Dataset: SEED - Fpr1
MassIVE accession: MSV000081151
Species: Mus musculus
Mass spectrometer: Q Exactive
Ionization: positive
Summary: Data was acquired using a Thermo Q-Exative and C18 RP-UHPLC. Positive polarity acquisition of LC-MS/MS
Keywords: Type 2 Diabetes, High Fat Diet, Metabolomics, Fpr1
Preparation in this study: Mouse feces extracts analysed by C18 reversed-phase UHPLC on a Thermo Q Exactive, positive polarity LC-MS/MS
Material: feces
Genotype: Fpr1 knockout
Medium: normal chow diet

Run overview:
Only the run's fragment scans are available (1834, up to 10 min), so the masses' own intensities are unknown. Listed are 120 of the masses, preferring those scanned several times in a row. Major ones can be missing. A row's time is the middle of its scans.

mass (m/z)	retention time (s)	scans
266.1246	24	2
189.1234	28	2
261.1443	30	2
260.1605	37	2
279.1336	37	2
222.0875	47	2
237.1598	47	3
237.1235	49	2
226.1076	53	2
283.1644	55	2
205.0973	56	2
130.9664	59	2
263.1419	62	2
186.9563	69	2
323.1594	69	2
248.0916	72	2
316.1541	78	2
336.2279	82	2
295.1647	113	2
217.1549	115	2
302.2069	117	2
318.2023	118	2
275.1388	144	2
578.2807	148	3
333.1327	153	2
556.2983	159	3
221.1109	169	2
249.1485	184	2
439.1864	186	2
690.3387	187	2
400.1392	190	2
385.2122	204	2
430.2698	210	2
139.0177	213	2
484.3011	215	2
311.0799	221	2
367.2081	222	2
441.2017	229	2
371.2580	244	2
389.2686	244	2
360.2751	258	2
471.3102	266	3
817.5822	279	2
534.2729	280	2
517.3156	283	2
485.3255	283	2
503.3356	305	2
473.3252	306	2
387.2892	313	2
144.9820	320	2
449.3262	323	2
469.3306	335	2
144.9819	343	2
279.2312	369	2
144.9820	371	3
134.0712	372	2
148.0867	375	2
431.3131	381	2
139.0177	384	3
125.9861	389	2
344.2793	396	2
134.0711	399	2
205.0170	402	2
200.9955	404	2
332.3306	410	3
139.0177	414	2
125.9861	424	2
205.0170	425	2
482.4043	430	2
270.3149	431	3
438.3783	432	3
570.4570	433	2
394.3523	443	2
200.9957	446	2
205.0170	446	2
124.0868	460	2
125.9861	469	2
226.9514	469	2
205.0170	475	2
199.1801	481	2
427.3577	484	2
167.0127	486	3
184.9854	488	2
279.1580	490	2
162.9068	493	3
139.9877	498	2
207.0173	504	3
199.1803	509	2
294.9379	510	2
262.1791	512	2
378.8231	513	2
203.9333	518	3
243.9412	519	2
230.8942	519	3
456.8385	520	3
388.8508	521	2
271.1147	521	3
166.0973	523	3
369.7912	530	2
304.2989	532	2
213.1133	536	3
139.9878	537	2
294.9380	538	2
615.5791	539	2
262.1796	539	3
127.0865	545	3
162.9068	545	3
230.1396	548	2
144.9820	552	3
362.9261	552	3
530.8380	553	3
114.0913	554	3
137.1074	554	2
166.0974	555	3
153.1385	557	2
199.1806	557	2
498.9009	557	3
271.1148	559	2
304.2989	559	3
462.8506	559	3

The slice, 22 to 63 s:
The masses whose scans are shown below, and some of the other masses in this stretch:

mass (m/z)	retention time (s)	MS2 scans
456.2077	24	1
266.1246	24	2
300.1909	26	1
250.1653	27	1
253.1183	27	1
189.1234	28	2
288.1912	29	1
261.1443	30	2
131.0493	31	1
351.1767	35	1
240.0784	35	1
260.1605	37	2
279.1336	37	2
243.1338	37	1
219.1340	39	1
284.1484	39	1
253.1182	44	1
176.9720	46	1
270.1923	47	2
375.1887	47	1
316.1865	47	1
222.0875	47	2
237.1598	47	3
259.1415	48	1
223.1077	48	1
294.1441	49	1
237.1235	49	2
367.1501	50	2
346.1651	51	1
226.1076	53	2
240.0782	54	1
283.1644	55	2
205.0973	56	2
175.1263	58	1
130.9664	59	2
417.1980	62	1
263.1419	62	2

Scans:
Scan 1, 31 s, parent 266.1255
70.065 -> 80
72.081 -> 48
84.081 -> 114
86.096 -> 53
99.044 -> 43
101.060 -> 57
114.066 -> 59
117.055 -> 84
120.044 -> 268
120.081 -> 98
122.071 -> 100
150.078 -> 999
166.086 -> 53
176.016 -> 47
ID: Ion C11H16N5O3+, likely [M+H]+ of C11H15N5O3; structure open. (p = 0.95). Class: Purine nucleosides.
Peak assignments:
166.086 C9H12NO2+
150.078 C6H8N5+
122.071 C6H8N3+
120.081 C8H10N+
120.044 C7H6NO+
117.055 C5H9O3+
114.066 C4H8N3O+
101.060 C5H9O2+
99.044 C5H7O2+
86.096 C5H12N+
84.081 C5H10N+
72.081 C4H10N+
70.065 C4H8N+

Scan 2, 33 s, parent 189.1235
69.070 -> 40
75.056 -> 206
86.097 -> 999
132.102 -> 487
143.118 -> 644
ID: Ion formula C8H17N2O3+; adduct and structure open. (p = 1.00).
Peak assignments:
143.118 C7H15N2O+
132.102 C6H14NO2+
86.097 C5H12N+
75.056 C2H7N2O+
69.070 C5H9+

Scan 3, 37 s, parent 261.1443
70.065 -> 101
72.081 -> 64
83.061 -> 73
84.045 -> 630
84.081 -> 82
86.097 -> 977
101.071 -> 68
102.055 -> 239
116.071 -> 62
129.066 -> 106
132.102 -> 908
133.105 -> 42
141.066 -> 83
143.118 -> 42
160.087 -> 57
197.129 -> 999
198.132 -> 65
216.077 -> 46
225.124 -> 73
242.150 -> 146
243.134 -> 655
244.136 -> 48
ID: Ion C11H21N2O5+, likely [M+H]+ of C11H20N2O5; structure open. (p = 0.98). Class: Carboxylic acids and derivatives.
Possible structures for C11H20N2O5 [M+H]+ (probability):
glutamylisoleucine, CCC(C)C(NC(=O)C(N)CCC(=O)O)C(=O)O 0.43
Glu-Leu, CC(C)CC(NC(=O)C(N)CCC(=O)O)C(=O)O 0.03
gamma-Glu-Ile, CCC(C)C(NC(=O)CCC(N)C(=O)O)C(=O)O 0.03
none of these 0.51
Peak assignments:
243.134 C11H19N2O4+
225.124 C11H17N2O3+
197.129 C10H17N2O2+
143.118 C7H15N2O+
141.066 C6H9N2O2+
132.102 C6H14NO2+
129.066 C5H9N2O2+
116.071 C5H10NO2+
102.055 C4H8NO2+
101.071 C4H9N2O+
86.097 C5H12N+
84.081 C5H10N+
84.045 C4H6NO+
83.061 C4H7N2+
72.081 C4H10N+
70.065 C4H8N+

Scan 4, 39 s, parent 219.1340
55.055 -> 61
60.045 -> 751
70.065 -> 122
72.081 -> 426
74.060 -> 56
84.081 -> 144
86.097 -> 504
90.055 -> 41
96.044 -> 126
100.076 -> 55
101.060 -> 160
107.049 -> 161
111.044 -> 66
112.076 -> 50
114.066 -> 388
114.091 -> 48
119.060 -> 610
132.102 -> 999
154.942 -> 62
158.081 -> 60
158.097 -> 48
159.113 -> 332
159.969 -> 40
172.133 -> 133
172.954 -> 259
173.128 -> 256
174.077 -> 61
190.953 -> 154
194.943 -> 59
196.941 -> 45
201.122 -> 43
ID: Ion C9H19N2O4+, likely [M+H]+ of C9H18N2O4; structure open. (p = 1.00).
Possible structures for C9H18N2O4 [M+H]+ (probability):
Serylleucine, CC(C)CC(NC(=O)C(N)CO)C(=O)O 0.16
Ser-Ile, CCC(C)C(NC(=O)C(N)CO)C(=O)O 0.09
none of these 0.75
Peak assignments:
174.077 C7H12NO4+
173.128 C8H17N2O2+
159.113 C7H15N2O2+
158.081 C7H12NO3+
132.102 C6H14NO2+
119.060 C7H7N2+
114.091 C6H12NO+
112.076 C6H10NO+
111.044 C6H7O2+
107.049 C7H7O+
101.060 C5H9O2+
100.076 C5H10NO+
96.044 C5H6NO+
90.055 C3H8NO2+
86.097 C5H12N+
84.081 C5H10N+
74.060 C3H8NO+
72.081 C4H10N+
70.065 C4H8N+
60.045 C2H6NO+
55.055 C4H7+

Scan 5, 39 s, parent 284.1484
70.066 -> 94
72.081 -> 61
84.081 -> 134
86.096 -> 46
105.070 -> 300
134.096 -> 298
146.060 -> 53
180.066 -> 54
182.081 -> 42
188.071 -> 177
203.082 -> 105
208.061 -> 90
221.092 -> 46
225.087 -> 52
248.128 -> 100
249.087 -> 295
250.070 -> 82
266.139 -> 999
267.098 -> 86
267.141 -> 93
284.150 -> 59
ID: Ion C14H22NO5+, likely [M+H]+ of C14H21NO5; structure open. (p = 0.90).
Peak assignments:
284.150 precursor
266.139 C14H20NO4+
248.128 C14H18NO3+
188.071 C11H10NO2+
182.081 C9H12NO3+
180.066 C9H10NO3+
146.060 C9H8NO+
134.096 C9H12N+
105.070 C8H9+
86.096 C5H12N+
84.081 C5H10N+
72.081 C4H10N+
70.066 C4H8N+

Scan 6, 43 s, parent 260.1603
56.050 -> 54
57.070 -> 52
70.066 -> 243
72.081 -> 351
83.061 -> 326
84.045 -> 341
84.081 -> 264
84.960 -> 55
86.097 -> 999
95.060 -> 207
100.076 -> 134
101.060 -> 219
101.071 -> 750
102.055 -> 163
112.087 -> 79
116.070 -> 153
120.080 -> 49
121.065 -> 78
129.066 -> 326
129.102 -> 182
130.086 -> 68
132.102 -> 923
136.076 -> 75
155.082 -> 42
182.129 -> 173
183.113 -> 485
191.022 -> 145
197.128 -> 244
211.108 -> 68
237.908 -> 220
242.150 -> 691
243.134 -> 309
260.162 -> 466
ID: Ion C11H22N3O4+, likely [M+H]+ of C11H21N3O4; structure open. (p = 0.97).
Peak assignments:
260.162 precursor
243.134 C11H19N2O4+
242.150 C11H20N3O3+
211.108 C10H15N2O3+
197.128 C10H17N2O2+
183.113 C9H15N2O2+
182.129 C9H16N3O+
155.082 C7H11N2O2+
136.076 C8H10NO+
132.102 C6H14NO2+
130.086 C6H12NO2+
129.102 C6H13N2O+
129.066 C5H9N2O2+
121.065 C8H9O+
120.080 C8H10N+
116.070 C5H10NO2+
112.087 C5H10N3+
102.055 C4H8NO2+
101.071 C4H9N2O+
101.060 C5H9O2+
100.076 C5H10NO+
95.060 C5H7N2+
86.097 C5H12N+
84.081 C5H10N+
84.045 C4H6NO+
83.061 C4H7N2+
72.081 C4H10N+
70.066 C4H8N+
57.070 C4H9+
56.050 C3H6N+

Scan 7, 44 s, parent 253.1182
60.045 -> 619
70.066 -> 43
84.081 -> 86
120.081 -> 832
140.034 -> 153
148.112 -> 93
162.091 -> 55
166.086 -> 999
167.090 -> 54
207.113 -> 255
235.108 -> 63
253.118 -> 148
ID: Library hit: Ser-phe; C12H16N2O4; [M+H]+; NC(CO)C(=O)NC(Cc1ccccc1)C(=O)O.
Peak assignments:
253.118 precursor
235.108 C12H15N2O3+
207.113 C11H15N2O2+
166.086 C9H12NO2+ (piece *NC(Cc1ccccc1)C(=O)O)
162.091 C10H12NO+
120.081 C8H10N+ phenylalanine immonium
84.081 C5H10N+
70.066 C4H8N+
60.045 C2H6NO+

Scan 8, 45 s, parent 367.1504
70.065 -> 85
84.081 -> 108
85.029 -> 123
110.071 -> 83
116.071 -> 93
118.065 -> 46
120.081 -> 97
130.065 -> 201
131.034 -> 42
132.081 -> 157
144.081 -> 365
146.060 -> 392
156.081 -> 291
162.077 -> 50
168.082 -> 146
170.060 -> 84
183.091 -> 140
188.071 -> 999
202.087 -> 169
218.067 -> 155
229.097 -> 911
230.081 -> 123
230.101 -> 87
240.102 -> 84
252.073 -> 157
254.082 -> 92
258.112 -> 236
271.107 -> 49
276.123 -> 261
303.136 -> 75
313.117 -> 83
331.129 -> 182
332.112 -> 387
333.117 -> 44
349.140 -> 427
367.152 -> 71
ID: Tentative: 1-beta-D-Glucopyranosyl-L-tryptophan (C17H22N2O7, [M+H]+), NC(Cc1cn(C2OC(CO)C(O)C(O)C2O)c2ccccc12)C(=O)O, or a close isomer.
Peak assignments:
367.152 precursor
332.112 C17H18NO6+
276.123 C15H18NO4+
258.112 C15H16NO3+
240.102 C15H14NO2+
230.081 C13H12NO3+
229.097 C13H13N2O2+
218.067 C8H12NO6+
202.087 C12H12NO2+
188.071 C11H10NO2+
183.091 C12H11N2+
170.060 C11H8NO+
168.082 C12H10N+
156.081 C11H10N+
146.060 C9H8NO+
144.081 C10H10N+
132.081 C9H10N+
130.065 C9H8N+
118.065 C8H8N+
85.029 C4H5O2+

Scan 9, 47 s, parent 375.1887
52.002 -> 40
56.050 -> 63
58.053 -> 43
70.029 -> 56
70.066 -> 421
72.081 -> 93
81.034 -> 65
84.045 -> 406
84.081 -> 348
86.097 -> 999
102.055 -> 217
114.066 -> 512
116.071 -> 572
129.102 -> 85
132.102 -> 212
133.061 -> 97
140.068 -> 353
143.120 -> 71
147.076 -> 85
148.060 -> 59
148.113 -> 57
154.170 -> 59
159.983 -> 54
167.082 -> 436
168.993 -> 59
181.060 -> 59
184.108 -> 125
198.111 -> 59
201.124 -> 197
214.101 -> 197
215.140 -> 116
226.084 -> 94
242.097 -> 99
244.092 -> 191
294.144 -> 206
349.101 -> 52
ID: Ion C15H27N4O7+, likely [M+H]+ of C15H26N4O7; structure open. (p = 0.84).
Peak assignments:
294.144 C14H20N3O4+
244.092 C9H14N3O5+
215.140 C10H19N2O3+
201.124 C9H17N2O3+
184.108 C8H14N3O2+
181.060 C8H9N2O3+
167.082 C8H11N2O2+
148.113 C10H14N+
148.060 C5H10NO4+
147.076 C5H11N2O3+
133.061 C4H9N2O3+
132.102 C6H14NO2+
129.102 C6H13N2O+
116.071 C5H10NO2+
114.066 C4H8N3O+
102.055 C4H8NO2+
86.097 C5H12N+
84.081 C5H10N+
84.045 C4H6NO+
81.034 C5H5O+
72.081 C4H10N+
70.066 C4H8N+
70.029 C3H4NO+
56.050 C3H6N+

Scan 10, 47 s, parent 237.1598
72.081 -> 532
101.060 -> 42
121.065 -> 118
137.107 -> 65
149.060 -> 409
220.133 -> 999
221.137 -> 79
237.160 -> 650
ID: Ion C13H21N2O2+, likely [M+H]+ of C13H20N2O2; structure open. (p = 0.97).
Possible structures for C13H20N2O2 [M+H]+ (probability):
N-(4-aminobutyl)-3-(2-hydroxyphenyl)propanamide, NCCCCNC(=O)CCc1ccccc1O 0.10
N-(4-aminobutyl)-3-(4-hydroxyphenyl)propanimidic acid, NCCCCNC(=O)CCc1ccc(O)cc1 0.08
NCCCCNC(=O)CCc1cccc(O)c1 (in silico) 0.03
none of these 0.79
Peak assignments:
237.160 precursor
220.133 C13H18NO2+
149.060 C9H9O2+
137.107 C8H13N2+
121.065 C8H9O+
101.060 C5H9O2+
72.081 C4H10N+

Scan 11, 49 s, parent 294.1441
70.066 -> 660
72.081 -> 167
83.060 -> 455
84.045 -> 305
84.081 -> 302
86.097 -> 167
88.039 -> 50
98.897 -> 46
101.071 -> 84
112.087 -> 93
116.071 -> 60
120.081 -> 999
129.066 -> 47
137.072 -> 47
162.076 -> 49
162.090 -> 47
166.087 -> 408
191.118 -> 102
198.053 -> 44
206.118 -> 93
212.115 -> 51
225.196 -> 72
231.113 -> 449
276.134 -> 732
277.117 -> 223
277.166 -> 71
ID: Ion formula C14H20N3O4+; adduct and structure open. (p = 1.00).
Peak assignments:
277.117 C14H17N2O4+
276.134 C14H18N3O3+
231.113 C13H15N2O2+
206.118 C12H16NO2+
191.118 C11H15N2O+
166.087 C9H12NO2+
162.090 C10H12NO+
162.076 C6H12NO4+
137.072 C7H9N2O+
129.066 C5H9N2O2+
120.081 C8H10N+
116.071 C5H10NO2+
112.087 C5H10N3+
101.071 C4H9N2O+
88.039 C3H6NO2+
86.097 C5H12N+
84.081 C5H10N+
84.045 C4H6NO+
83.060 C4H7N2+
72.081 C4H10N+
70.066 C4H8N+

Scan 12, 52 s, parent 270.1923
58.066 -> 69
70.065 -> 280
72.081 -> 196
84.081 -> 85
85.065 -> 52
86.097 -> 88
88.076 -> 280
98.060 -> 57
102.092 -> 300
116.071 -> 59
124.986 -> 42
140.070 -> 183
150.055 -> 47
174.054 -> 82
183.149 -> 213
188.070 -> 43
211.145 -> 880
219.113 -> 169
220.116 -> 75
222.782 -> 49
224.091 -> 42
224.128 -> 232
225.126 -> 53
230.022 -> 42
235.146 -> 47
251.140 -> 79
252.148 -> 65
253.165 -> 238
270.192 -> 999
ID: Ion C12H24N5O2+, likely [M+H]+ of C12H23N5O2; structure open. (p = 0.77).
Possible structures for C12H23N5O2 [M+H]+ (probability):
cyclo(L-Leu-Arg), CC(C)CC1NC(=O)C(CCCNC(=N)N)NC1=O 0.39
CCC(C)C1NC(=O)C(CCCNC(=N)N)NC1=O (in silico) 0.04
none of these 0.57
Peak assignments:
270.192 precursor
253.165 C12H21N4O2+
224.128 C10H16N4O2+•
211.145 C11H19N2O2+
183.149 C10H19N2O+
140.070 C7H10NO2+
116.071 C5H10NO2+
102.092 C5H12NO+
98.060 C5H8NO+
88.076 C4H10NO+
86.097 C5H12N+
85.065 C5H9O+
84.081 C5H10N+
72.081 C4H10N+
70.065 C4H8N+
58.066 C3H8N+

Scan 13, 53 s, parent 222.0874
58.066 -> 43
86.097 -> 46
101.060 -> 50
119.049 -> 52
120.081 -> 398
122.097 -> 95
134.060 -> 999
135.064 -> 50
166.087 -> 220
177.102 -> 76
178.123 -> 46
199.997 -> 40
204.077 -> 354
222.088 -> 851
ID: Ion formula probably C10H12N3O3+. (p = 0.64).
Peak assignments:
222.088 precursor
204.077 C10H10N3O2+
166.087 C9H12NO2+
134.060 C8H8NO+
122.097 C8H12N+
120.081 C8H10N+
119.049 C8H7O+
101.060 C5H9O2+
58.066 C3H8N+

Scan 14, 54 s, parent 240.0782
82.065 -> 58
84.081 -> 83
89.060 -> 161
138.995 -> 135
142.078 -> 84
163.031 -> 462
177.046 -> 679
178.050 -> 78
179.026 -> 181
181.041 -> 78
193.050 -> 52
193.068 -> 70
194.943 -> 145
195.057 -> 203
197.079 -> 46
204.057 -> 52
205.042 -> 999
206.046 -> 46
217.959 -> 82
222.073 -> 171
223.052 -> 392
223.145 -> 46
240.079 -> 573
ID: Ion formula C12H15ClNO2+; adduct and structure open. (p = 1.00).
Peak assignments:
240.079 precursor
223.052 C12H12ClO2+
205.042 C12H10ClO+
204.057 C12H11ClN+
195.057 C11H12ClO+
181.041 C10H10ClO+
179.026 C10H8ClO+
177.046 C11H10Cl+
163.031 C10H8Cl+
138.995 C7H4ClO+
84.081 C5H10N+
82.065 C5H8N+

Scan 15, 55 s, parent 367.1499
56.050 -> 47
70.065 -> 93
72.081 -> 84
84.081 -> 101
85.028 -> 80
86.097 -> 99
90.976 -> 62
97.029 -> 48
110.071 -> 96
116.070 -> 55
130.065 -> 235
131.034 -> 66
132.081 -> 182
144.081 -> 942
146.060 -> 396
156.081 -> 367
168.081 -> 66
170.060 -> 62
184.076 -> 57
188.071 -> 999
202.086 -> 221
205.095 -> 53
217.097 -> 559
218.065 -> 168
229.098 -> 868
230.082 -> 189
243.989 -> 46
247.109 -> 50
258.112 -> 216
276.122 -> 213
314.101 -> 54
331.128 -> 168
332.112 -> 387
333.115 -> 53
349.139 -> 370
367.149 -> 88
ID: Ion C17H23N2O7+, likely [M+H]+ of C17H22N2O7; structure open. (p = 0.93).
Possible structures for C17H22N2O7 [M+H]+ (probability):
1-beta-D-Glucopyranosyl-L-tryptophan, NC(Cc1cn(C2OC(CO)C(O)C(O)C2O)c2ccccc12)C(=O)O 0.09
Tryptophan 2-C-mannoside, NC(Cc1c(C2OC(CO)C(O)C(O)C2O)[nH]c2ccccc12)C(=O)O 0.06
none of these 0.85
Peak assignments:
367.149 precursor
349.139 C17H21N2O6+
332.112 C17H18NO6+
331.128 C17H19N2O5+
314.101 C17H16NO5+
258.112 C15H16NO3+
247.109 C13H15N2O3+
230.082 C13H12NO3+
229.098 C13H13N2O2+
218.065 C8H12NO6+
217.097 C12H13N2O2+
202.086 C12H12NO2+
188.071 C11H10NO2+
184.076 C12H10NO+
170.060 C11H8NO+
168.081 C12H10N+
156.081 C11H10N+
146.060 C9H8NO+
144.081 C10H10N+
132.081 C9H10N+
131.034 C5H7O4+
130.065 C9H8N+
116.070 C5H10NO2+
97.029 C5H5O2+
86.097 C5H12N+
85.028 C4H5O2+
84.081 C5H10N+
72.081 C4H10N+
70.065 C4H8N+
56.050 C3H6N+

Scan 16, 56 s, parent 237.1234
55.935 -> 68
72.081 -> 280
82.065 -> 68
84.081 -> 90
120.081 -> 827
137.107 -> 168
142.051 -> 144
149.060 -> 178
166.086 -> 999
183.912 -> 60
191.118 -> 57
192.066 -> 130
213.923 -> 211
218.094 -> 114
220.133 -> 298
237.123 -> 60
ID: Ion C12H17N2O3+, likely [M+H]+ of C12H16N2O3; structure open. (p = 0.94). Class: Carboxylic acids and derivatives.
Possible structures for C12H16N2O3 [M+H]+ (probability):
Ala-phe, CC(N)C(=O)NC(Cc1ccccc1)C(=O)O 0.16
beta-Ala-Phe, NCCC(=O)NC(Cc1ccccc1)C(=O)O 0.10
2-[[2-(methylamino)acetyl]amino]-3-phenylpropanoic acid, CNCC(=O)NC(Cc1ccccc1)C(=O)O (in silico) 0.03
none of these 0.71
Peak assignments:
237.123 precursor
192.066 C10H10NO3+
191.118 C11H15N2O+
166.086 C9H12NO2+
149.060 C9H9O2+
142.051 C6H8NO3+
137.107 C8H13N2+
120.081 C8H10N+
84.081 C5H10N+
82.065 C5H8N+
72.081 C4H10N+

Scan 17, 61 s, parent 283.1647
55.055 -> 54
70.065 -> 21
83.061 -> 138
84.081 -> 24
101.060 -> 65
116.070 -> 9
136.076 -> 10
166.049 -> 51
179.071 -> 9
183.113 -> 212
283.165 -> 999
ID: Ion formula probably C14H23N2O4+. (p = 0.62).
Peak assignments:
283.165 precursor
183.113 C9H15N2O2+
179.071 C10H11O3+
166.049 C8H8NO3+
136.076 C8H10NO+
116.070 C5H10NO2+
101.060 C5H9O2+
84.081 C5H10N+
83.061 C4H7N2+
70.065 C4H8N+
55.055 C4H7+

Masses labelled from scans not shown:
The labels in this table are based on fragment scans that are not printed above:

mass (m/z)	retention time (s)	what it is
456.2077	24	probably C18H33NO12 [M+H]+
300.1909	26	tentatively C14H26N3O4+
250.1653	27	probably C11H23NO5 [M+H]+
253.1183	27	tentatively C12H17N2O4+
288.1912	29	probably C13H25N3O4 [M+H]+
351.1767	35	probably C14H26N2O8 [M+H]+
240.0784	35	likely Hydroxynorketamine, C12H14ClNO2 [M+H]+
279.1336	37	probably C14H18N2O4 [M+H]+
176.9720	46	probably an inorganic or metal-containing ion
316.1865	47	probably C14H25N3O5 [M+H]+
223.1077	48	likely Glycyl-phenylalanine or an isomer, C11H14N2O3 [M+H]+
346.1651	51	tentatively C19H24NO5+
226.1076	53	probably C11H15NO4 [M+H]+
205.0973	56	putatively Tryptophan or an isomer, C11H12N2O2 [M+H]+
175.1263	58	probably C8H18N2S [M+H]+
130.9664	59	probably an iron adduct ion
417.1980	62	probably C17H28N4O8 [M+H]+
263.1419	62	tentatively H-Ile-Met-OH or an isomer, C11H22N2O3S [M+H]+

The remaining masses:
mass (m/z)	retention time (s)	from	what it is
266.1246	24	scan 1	probably C11H15N5O3 [M+H]+
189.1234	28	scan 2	C8H17N2O3+
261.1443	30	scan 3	probably C11H20N2O5 [M+H]+
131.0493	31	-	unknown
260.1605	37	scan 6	probably C11H21N3O4 [M+H]+
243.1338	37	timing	probably [M+H-NH3]+ of the molecule that gives 260.1605 (C11H21N3O4)
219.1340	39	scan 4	probably C9H18N2O4 [M+H]+
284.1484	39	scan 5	probably C14H21NO5 [M+H]+
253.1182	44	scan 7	putatively Ser-phe, C12H16N2O4 [M+H]+
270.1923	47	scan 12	probably C12H23N5O2 [M+H]+
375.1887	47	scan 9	probably C15H26N4O7 [M+H]+
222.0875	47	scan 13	tentatively C10H12N3O3+
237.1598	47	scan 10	probably C13H20N2O2 [M+H]+
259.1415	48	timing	probably [M+Na]+ of the molecule that gives 237.1598 (C13H20N2O2)
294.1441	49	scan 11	C14H20N3O4+
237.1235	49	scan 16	probably C12H16N2O3 [M+H]+
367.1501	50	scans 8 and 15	tentatively 1-beta-D-Glucopyranosyl-L-tryptophan or an isomer, C17H22N2O7 [M+H]+
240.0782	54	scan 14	C12H15ClNO2+
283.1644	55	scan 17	tentatively C14H23N2O4+

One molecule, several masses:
- At 37 s, 2 masses probably come from one molecule, C11H21N3O4: 260.1605 [M+H]+ and 243.1338 [M+H-NH3]+.
- At 47 s, 2 masses probably come from one molecule, C13H20N2O2: 237.1598 [M+H]+ and 259.1415 [M+Na]+.